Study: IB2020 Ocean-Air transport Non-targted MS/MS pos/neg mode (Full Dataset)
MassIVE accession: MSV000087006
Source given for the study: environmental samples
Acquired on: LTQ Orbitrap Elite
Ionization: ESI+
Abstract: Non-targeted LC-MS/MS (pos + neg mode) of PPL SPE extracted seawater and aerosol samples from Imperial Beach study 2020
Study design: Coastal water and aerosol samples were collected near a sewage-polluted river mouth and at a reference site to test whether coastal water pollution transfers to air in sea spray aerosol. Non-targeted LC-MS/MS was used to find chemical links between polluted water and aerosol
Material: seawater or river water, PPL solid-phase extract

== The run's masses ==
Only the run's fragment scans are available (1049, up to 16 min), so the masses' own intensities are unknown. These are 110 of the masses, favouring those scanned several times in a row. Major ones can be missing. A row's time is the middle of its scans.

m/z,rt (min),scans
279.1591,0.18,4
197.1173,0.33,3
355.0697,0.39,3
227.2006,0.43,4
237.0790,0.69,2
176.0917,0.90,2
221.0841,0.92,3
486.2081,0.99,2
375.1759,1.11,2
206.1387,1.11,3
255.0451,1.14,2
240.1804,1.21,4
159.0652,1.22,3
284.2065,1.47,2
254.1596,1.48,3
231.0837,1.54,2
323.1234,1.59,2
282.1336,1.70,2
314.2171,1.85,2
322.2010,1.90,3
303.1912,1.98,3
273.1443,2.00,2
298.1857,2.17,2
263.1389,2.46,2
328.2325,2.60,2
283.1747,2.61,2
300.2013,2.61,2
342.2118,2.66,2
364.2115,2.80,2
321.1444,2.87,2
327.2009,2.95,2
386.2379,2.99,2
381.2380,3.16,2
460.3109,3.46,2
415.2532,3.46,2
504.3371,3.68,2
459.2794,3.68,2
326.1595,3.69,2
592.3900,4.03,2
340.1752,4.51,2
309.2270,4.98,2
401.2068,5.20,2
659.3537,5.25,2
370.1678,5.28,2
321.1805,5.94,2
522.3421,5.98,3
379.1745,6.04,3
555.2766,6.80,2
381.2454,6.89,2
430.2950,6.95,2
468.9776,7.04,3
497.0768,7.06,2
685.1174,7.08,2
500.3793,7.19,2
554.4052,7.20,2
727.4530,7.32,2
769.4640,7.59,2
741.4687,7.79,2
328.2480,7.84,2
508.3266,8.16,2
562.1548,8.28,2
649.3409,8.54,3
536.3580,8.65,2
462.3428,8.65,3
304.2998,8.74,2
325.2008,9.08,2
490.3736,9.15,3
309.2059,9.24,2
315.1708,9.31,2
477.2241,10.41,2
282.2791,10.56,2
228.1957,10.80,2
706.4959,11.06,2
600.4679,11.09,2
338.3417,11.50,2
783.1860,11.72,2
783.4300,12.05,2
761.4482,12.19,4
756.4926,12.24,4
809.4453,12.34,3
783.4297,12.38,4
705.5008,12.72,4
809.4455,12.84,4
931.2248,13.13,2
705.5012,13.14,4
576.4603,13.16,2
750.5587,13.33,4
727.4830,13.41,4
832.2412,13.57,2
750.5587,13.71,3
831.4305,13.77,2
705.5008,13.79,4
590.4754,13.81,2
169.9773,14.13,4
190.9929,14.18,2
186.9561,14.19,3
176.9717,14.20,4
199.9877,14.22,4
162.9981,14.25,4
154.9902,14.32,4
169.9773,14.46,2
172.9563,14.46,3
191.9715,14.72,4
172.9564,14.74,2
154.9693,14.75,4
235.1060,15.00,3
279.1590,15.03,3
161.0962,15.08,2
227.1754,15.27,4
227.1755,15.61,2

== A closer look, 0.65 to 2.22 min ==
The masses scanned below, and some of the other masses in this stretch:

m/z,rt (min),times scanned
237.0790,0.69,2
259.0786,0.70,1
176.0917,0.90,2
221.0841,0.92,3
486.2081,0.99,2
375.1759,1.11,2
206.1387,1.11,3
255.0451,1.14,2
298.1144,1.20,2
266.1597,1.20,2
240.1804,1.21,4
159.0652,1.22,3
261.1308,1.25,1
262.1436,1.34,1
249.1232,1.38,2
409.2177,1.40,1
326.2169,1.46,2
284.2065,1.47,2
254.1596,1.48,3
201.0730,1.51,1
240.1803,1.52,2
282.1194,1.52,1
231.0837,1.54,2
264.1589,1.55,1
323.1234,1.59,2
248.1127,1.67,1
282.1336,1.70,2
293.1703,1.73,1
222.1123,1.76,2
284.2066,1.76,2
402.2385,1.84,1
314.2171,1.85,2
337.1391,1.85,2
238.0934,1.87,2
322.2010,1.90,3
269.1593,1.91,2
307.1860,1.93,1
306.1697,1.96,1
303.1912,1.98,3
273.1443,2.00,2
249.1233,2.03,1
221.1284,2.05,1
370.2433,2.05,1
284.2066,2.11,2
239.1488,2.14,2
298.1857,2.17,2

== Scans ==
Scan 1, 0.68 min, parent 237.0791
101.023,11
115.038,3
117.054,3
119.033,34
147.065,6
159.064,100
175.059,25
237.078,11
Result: Level 4: C9H16O5S | [M+H]+.
Annotated peaks:
101.023: C4H5O3+ loss of C5H12O2S
119.033: C4H7O4+ loss of C5H10OS
147.065: C6H11O4+ loss of C3H6OS
159.064: C7H11O4+ loss of C2H6OS
175.059: C7H11O5+ loss of C2H6S
237.078: precursor

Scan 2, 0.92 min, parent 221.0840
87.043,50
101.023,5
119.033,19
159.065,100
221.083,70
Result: Tentative composition C9H17O4S+. (p = 0.67).
Annotated peaks:
87.043: C4H7O2+ loss of C5H10O2S
101.023: C4H5O3+ loss of C5H12OS
119.033: C4H7O4+ loss of C5H10S
159.065: C7H11O4+ loss of C2H6S
221.083: precursor

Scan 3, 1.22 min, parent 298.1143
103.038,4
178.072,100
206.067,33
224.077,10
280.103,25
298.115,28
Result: Composition C11H16N5O5+; not identified further. (p = 1.00).
Annotated peaks:
178.072: C7H8N5O+ loss of C4H8O4
206.067: C8H8N5O2+ loss of C3H8O3
224.077: C8H10N5O3+ loss of C3H6O2
280.103: C11H14N5O4+ loss of H2O
298.115: precursor

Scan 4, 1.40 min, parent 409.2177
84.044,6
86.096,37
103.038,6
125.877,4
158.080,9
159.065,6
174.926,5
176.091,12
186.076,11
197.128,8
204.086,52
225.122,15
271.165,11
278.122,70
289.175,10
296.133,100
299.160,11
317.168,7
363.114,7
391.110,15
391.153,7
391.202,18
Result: Likely formula C17H32N2O9 ([M+H]+, ion C17H33N2O9+). (p = 0.89). Class: Carboxylic acids and derivatives.
Possible structures for C17H32N2O9 [M+H]+ (probability):
CCC(C)C(N)C(=O)NC(CCC(=O)OCC(O)CO)C(=O)OCC(O)CO (in silico) (0.09)
CC(C)CC(N)C(=O)NC(CCC(=O)OCC(O)CO)C(=O)OCC(O)CO (in silico) (0.06)
not listed (0.85)
Annotated peaks:
84.044: C4H6NO+
86.096: C5H12N+
103.038: C4H7O3+
158.080: C7H12NO3+
159.065: C7H11O4+
176.091: C7H14NO4+
186.076: C8H12NO4+
197.128: C10H17N2O2+
204.086: C8H14NO5+
271.165: C13H23N2O4+ loss of C4H10O5
278.122: C11H20NO7+ loss of C6H13NO2
289.175: C13H25N2O5+ loss of C4H8O4
296.133: C11H22NO8+ loss of C6H11NO
299.160: C14H23N2O5+

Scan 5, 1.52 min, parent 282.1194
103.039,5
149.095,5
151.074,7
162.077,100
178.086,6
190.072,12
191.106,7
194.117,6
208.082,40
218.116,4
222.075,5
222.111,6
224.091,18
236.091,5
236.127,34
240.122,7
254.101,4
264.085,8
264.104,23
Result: Small ions: 162.077 C7H8N5+, 149.095 C10H13O+, 103.039 C4H7O3+.

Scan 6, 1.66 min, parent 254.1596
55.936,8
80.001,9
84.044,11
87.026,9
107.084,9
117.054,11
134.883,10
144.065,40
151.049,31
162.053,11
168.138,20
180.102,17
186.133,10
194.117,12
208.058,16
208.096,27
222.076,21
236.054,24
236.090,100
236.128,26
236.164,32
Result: Composition C10H24NO6+; not identified further. This scan alone may not settle the call.

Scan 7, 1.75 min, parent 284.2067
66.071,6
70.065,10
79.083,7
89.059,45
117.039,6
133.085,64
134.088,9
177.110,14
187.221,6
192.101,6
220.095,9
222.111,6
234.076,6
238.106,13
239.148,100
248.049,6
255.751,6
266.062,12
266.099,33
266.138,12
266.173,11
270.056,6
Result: Likely formula C12H26O6 ([M+NH4]+, ion C12H30NO6+). (p = 0.88). Class: Organooxygen compounds.
Possible structures for C12H26O6 [M+NH4]+ (probability):
3,6,9,12,15-Pentaoxaheptadecan-1-ol, CCOCCOCCOCCOCCOCCO (0.41)
not listed (0.59)
Annotated peaks:
89.059: C4H9O2+
133.085: C6H13O3+
239.148: C10H23O6+ loss of C2H7N

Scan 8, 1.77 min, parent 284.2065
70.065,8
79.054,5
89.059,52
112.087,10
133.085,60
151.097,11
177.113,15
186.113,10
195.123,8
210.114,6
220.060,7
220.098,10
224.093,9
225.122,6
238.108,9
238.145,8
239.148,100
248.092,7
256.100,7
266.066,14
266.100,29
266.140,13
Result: Likely formula C12H26O6 ([M+NH4]+, ion C12H30NO6+). (p = 0.89). Class: Organooxygen compounds.
Possible structures for C12H26O6 [M+NH4]+ (probability):
3,6,9,12,15-Pentaoxaheptadecan-1-ol, CCOCCOCCOCCOCCOCCO (0.41)
not listed (0.59)
Annotated peaks:
79.054: C6H7+
89.059: C4H9O2+
133.085: C6H13O3+
151.097: C6H15O4+ loss of C6H15NO2
239.148: C10H23O6+ loss of C2H7N

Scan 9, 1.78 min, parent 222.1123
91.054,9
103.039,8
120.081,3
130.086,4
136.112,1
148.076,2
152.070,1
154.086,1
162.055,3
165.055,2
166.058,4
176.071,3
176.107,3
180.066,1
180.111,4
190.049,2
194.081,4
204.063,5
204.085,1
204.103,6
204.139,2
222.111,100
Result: Likely formula C12H15NO3 ([M+H]+, ion C12H16NO3+). This scan alone may not settle the call. (p = 0.78).
Annotated peaks:
91.054: C7H7+ loss of C5H9NO3
103.039: C4H7O3+ loss of C8H9N
120.081: C8H10N+ loss of C4H6O3
130.086: C6H12NO2+ loss of C6H4O
136.112: C9H14N+ loss of C3H2O3
148.076: C9H10NO+ loss of C3H6O2
152.070: C8H10NO2+ loss of C4H6O
154.086: C8H12NO2+ loss of C4H4O
162.055: C9H8NO2+ loss of C3H8O
176.107: C11H14NO+ loss of CH2O2
180.066: C9H10NO3+ loss of C3H6
222.111: precursor

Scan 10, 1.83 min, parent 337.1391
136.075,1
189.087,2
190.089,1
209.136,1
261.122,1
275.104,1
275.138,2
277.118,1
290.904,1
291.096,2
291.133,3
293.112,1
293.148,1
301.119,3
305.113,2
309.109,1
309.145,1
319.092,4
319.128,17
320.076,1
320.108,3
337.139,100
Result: Tentative composition C16H21N2O6+. (p = 0.85).
Annotated peaks:
136.075: C8H10NO+
189.087: C7H13N2O4+ loss of C9H8O2
261.122: C14H17N2O3+ loss of C2H4O3
275.138: C15H19N2O3+ loss of CH2O3
277.118: C14H17N2O4+ loss of C2H4O2
291.096: C14H15N2O5+ loss of C2H6O
291.133: C15H19N2O4+ loss of CH2O2
293.112: C14H17N2O5+ loss of C2H4O
293.148: C15H21N2O4+ loss of CO2
319.128: C16H19N2O5+ loss of H2O
337.139: precursor

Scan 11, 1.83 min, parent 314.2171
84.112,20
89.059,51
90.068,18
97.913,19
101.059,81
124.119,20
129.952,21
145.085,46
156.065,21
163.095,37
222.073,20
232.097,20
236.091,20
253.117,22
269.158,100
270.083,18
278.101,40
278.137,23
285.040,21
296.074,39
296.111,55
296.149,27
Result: Tentative composition C13H32NO7+. This scan alone may not settle the call.

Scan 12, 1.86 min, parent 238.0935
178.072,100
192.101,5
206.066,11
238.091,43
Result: Tentative composition C9H12N5O3+. (p = 0.67).
Possible structures for C9H11N5O3 [M+H]+ (probability):
COC(=O)C(C)Nc1nc2nc[nH]c2c(=O)[nH]1 (in silico) (0.14)
not listed (0.86)
Annotated peaks:
178.072: C7H8N5O+ loss of C2H4O2
206.066: C8H8N5O2+ loss of CH4O
238.091: precursor

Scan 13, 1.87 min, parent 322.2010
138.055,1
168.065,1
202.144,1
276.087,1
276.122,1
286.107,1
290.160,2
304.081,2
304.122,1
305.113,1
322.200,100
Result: Tentative composition C18H28NO4+. This scan alone may not settle the call.

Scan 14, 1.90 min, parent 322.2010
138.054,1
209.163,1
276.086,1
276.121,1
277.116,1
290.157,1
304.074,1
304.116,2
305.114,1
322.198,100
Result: Likely formula C18H27NO4 ([M+H]+, ion C18H28NO4+).

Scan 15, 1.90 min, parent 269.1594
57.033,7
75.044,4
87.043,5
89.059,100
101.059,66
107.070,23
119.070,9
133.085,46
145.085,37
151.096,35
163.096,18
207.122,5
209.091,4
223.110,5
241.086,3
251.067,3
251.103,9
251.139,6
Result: Tentative formulas, best first: C11H25O7+ 0.84. Top candidate: [M+H]+ of C11H24O7. If C11H25O7+: peaks explained: 207.122 C9H19O5+, 163.096 C7H15O4+, 151.096 C6H15O4+, 145.085 C7H13O3+, 133.085 C6H13O3+, 119.070 C5H11O3+, 107.070 C4H11O3+, 101.059 C5H9O2+, 89.059 C4H9O2+, 87.043 C4H7O2+, 57.033 C3H5O+.

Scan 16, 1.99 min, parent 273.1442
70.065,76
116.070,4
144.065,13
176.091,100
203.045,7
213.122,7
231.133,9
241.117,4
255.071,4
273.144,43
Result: Likely formula C12H20N2O5 ([M+H]+, ion C12H21N2O5+). (p = 0.99). Class: Carboxylic acids and derivatives.
Possible structures for C12H20N2O5 [M+H]+ (probability):
COC(=O)CCC(NC(=O)C1CCCN1)C(=O)OC (in silico) (0.19)
2-[[(2S)-pyrrolidine-2-carbonyl]amino]heptanedioic acid, O=C(O)CCCCC(NC(=O)C1CCCN1)C(=O)O (0.04)
not listed (0.77)
Annotated peaks:
70.065: C4H8N+
116.070: C5H10NO2+ loss of C7H11NO3
144.065: C6H10NO3+ loss of C6H11NO2
176.091: C7H14NO4+ loss of C5H7NO
213.122: C10H17N2O3+ loss of C2H4O2
231.133: C10H19N2O4+ loss of C2H2O
273.144: precursor

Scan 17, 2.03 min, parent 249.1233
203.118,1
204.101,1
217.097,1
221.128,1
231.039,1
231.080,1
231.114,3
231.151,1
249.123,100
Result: Likely formula C13H16N2O3 ([M+H]+, ion C13H17N2O3+).

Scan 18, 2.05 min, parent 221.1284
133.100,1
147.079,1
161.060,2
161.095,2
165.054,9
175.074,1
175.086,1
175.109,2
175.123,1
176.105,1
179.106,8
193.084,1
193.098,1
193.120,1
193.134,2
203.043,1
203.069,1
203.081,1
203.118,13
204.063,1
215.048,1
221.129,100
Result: Neutral losses: H2O to 203.118, CO to 193.134, C2H4 to 193.098, CH2O2 to 175.123. Small ions: 147.079 C10H11O+.

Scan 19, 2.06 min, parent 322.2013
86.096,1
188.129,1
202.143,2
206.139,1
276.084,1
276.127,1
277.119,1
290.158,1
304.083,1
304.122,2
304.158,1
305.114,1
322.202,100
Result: Tentative composition C18H28NO4+. This scan alone may not settle the call.

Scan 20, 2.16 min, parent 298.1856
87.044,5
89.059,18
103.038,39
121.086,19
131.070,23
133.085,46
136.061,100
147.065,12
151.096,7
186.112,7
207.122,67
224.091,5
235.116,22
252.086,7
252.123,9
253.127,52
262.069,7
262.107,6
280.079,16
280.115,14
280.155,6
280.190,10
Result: Likely formula C12H24O7 ([M+NH4]+, ion C12H28NO7+). (p = 0.79).
Possible structures for C12H24O7 [M+NH4]+ (probability):
CCOC(=O)COCCOCCOCCOCCO (0.26)
not listed (0.74)
Annotated peaks:
87.044: C4H7O2+
89.059: C4H9O2+
103.038: C4H7O3+
121.086: C5H13O3+ loss of C7H15NO4
131.070: C6H11O3+
133.085: C6H13O3+ loss of C6H15NO4
147.065: C6H11O4+
151.096: C6H15O4+ loss of C6H13NO3
186.112: C9H16NO3+
207.122: C9H19O5+ loss of C3H9NO2
235.116: C10H19O6+
253.127: C10H21O7+ loss of C2H7N

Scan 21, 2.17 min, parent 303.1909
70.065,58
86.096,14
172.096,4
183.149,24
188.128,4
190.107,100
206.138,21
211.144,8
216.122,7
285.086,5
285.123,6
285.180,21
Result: Likely formula C14H26N2O5 ([M+H]+, ion C14H27N2O5+). (p = 0.99). Class: Carboxylic acids and derivatives.
Annotated peaks:
70.065: C4H8N+
86.096: C5H12N+
183.149: C10H19N2O+ loss of C4H8O4
188.128: C9H18NO3+ loss of C5H9NO2
190.107: C8H16NO4+ loss of C6H11NO
206.138: C9H20NO4+ loss of C5H7NO
216.122: C10H18NO4+ loss of C4H9NO
285.180: C14H25N2O4+ loss of H2O

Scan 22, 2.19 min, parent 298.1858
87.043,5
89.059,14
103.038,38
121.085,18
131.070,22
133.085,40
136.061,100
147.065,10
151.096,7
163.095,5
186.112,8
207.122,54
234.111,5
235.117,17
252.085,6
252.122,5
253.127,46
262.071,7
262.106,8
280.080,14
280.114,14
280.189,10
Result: Likely formula C12H24O7 ([M+NH4]+, ion C12H28NO7+). (p = 0.78).
Possible structures for C12H24O7 [M+NH4]+ (probability):
CCOC(=O)COCCOCCOCCOCCO (0.26)
not listed (0.74)
Annotated peaks:
87.043: C4H7O2+
89.059: C4H9O2+
103.038: C4H7O3+
121.085: C5H13O3+ loss of C7H15NO4
131.070: C6H11O3+
133.085: C6H13O3+ loss of C6H15NO4
147.065: C6H11O4+
151.096: C6H15O4+ loss of C6H13NO3
163.095: C7H15O4+ loss of C5H13NO3
186.112: C9H16NO3+
207.122: C9H19O5+ loss of C3H9NO2
235.117: C10H19O6+
253.127: C10H21O7+ loss of C2H7N

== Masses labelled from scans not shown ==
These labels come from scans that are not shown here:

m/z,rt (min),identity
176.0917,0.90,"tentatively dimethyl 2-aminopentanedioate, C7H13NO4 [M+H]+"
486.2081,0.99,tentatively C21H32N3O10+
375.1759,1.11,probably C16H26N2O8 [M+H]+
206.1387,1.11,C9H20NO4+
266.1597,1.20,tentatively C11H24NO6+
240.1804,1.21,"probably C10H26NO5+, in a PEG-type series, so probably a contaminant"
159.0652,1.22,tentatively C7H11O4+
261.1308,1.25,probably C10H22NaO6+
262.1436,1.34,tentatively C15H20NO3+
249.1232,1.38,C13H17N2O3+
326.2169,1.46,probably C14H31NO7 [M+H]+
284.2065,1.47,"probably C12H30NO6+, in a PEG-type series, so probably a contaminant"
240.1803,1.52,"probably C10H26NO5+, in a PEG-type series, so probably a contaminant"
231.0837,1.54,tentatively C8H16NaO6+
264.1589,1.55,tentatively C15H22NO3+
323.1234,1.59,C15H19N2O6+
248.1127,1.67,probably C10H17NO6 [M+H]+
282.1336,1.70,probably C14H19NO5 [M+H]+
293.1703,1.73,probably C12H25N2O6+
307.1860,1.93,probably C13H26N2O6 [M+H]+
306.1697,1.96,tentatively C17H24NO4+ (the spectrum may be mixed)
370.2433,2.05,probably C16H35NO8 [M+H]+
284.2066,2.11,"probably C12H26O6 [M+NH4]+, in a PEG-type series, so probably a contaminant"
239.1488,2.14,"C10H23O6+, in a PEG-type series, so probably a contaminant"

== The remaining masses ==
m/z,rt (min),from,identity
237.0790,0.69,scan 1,probably C9H16O5S [M+H]+
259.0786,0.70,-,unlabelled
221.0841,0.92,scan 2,tentatively C9H17O4S+
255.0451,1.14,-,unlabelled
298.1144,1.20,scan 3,C11H16N5O5+
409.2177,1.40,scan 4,probably C17H32N2O9 [M+H]+
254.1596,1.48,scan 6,probably C10H24NO6+
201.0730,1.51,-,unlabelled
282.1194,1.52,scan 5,unlabelled
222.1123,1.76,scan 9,probably C12H15NO3 [M+H]+
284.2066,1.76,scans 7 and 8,"probably C12H26O6 [M+NH4]+, in a PEG-type series, so probably a contaminant"
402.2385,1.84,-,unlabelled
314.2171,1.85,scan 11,tentatively C13H32NO7+
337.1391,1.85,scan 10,tentatively C16H21N2O6+
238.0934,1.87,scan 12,tentatively C9H12N5O3+
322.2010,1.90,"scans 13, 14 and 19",probably C18H27NO4 [M+H]+
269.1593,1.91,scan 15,unlabelled
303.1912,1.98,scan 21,probably C14H26N2O5 [M+H]+
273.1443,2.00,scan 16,probably C12H20N2O5 [M+H]+
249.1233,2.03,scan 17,probably C13H16N2O3 [M+H]+
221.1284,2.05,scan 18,unlabelled
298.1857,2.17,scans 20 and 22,"probably C12H24O7 [M+NH4]+, in a PEG-type series, so probably a contaminant"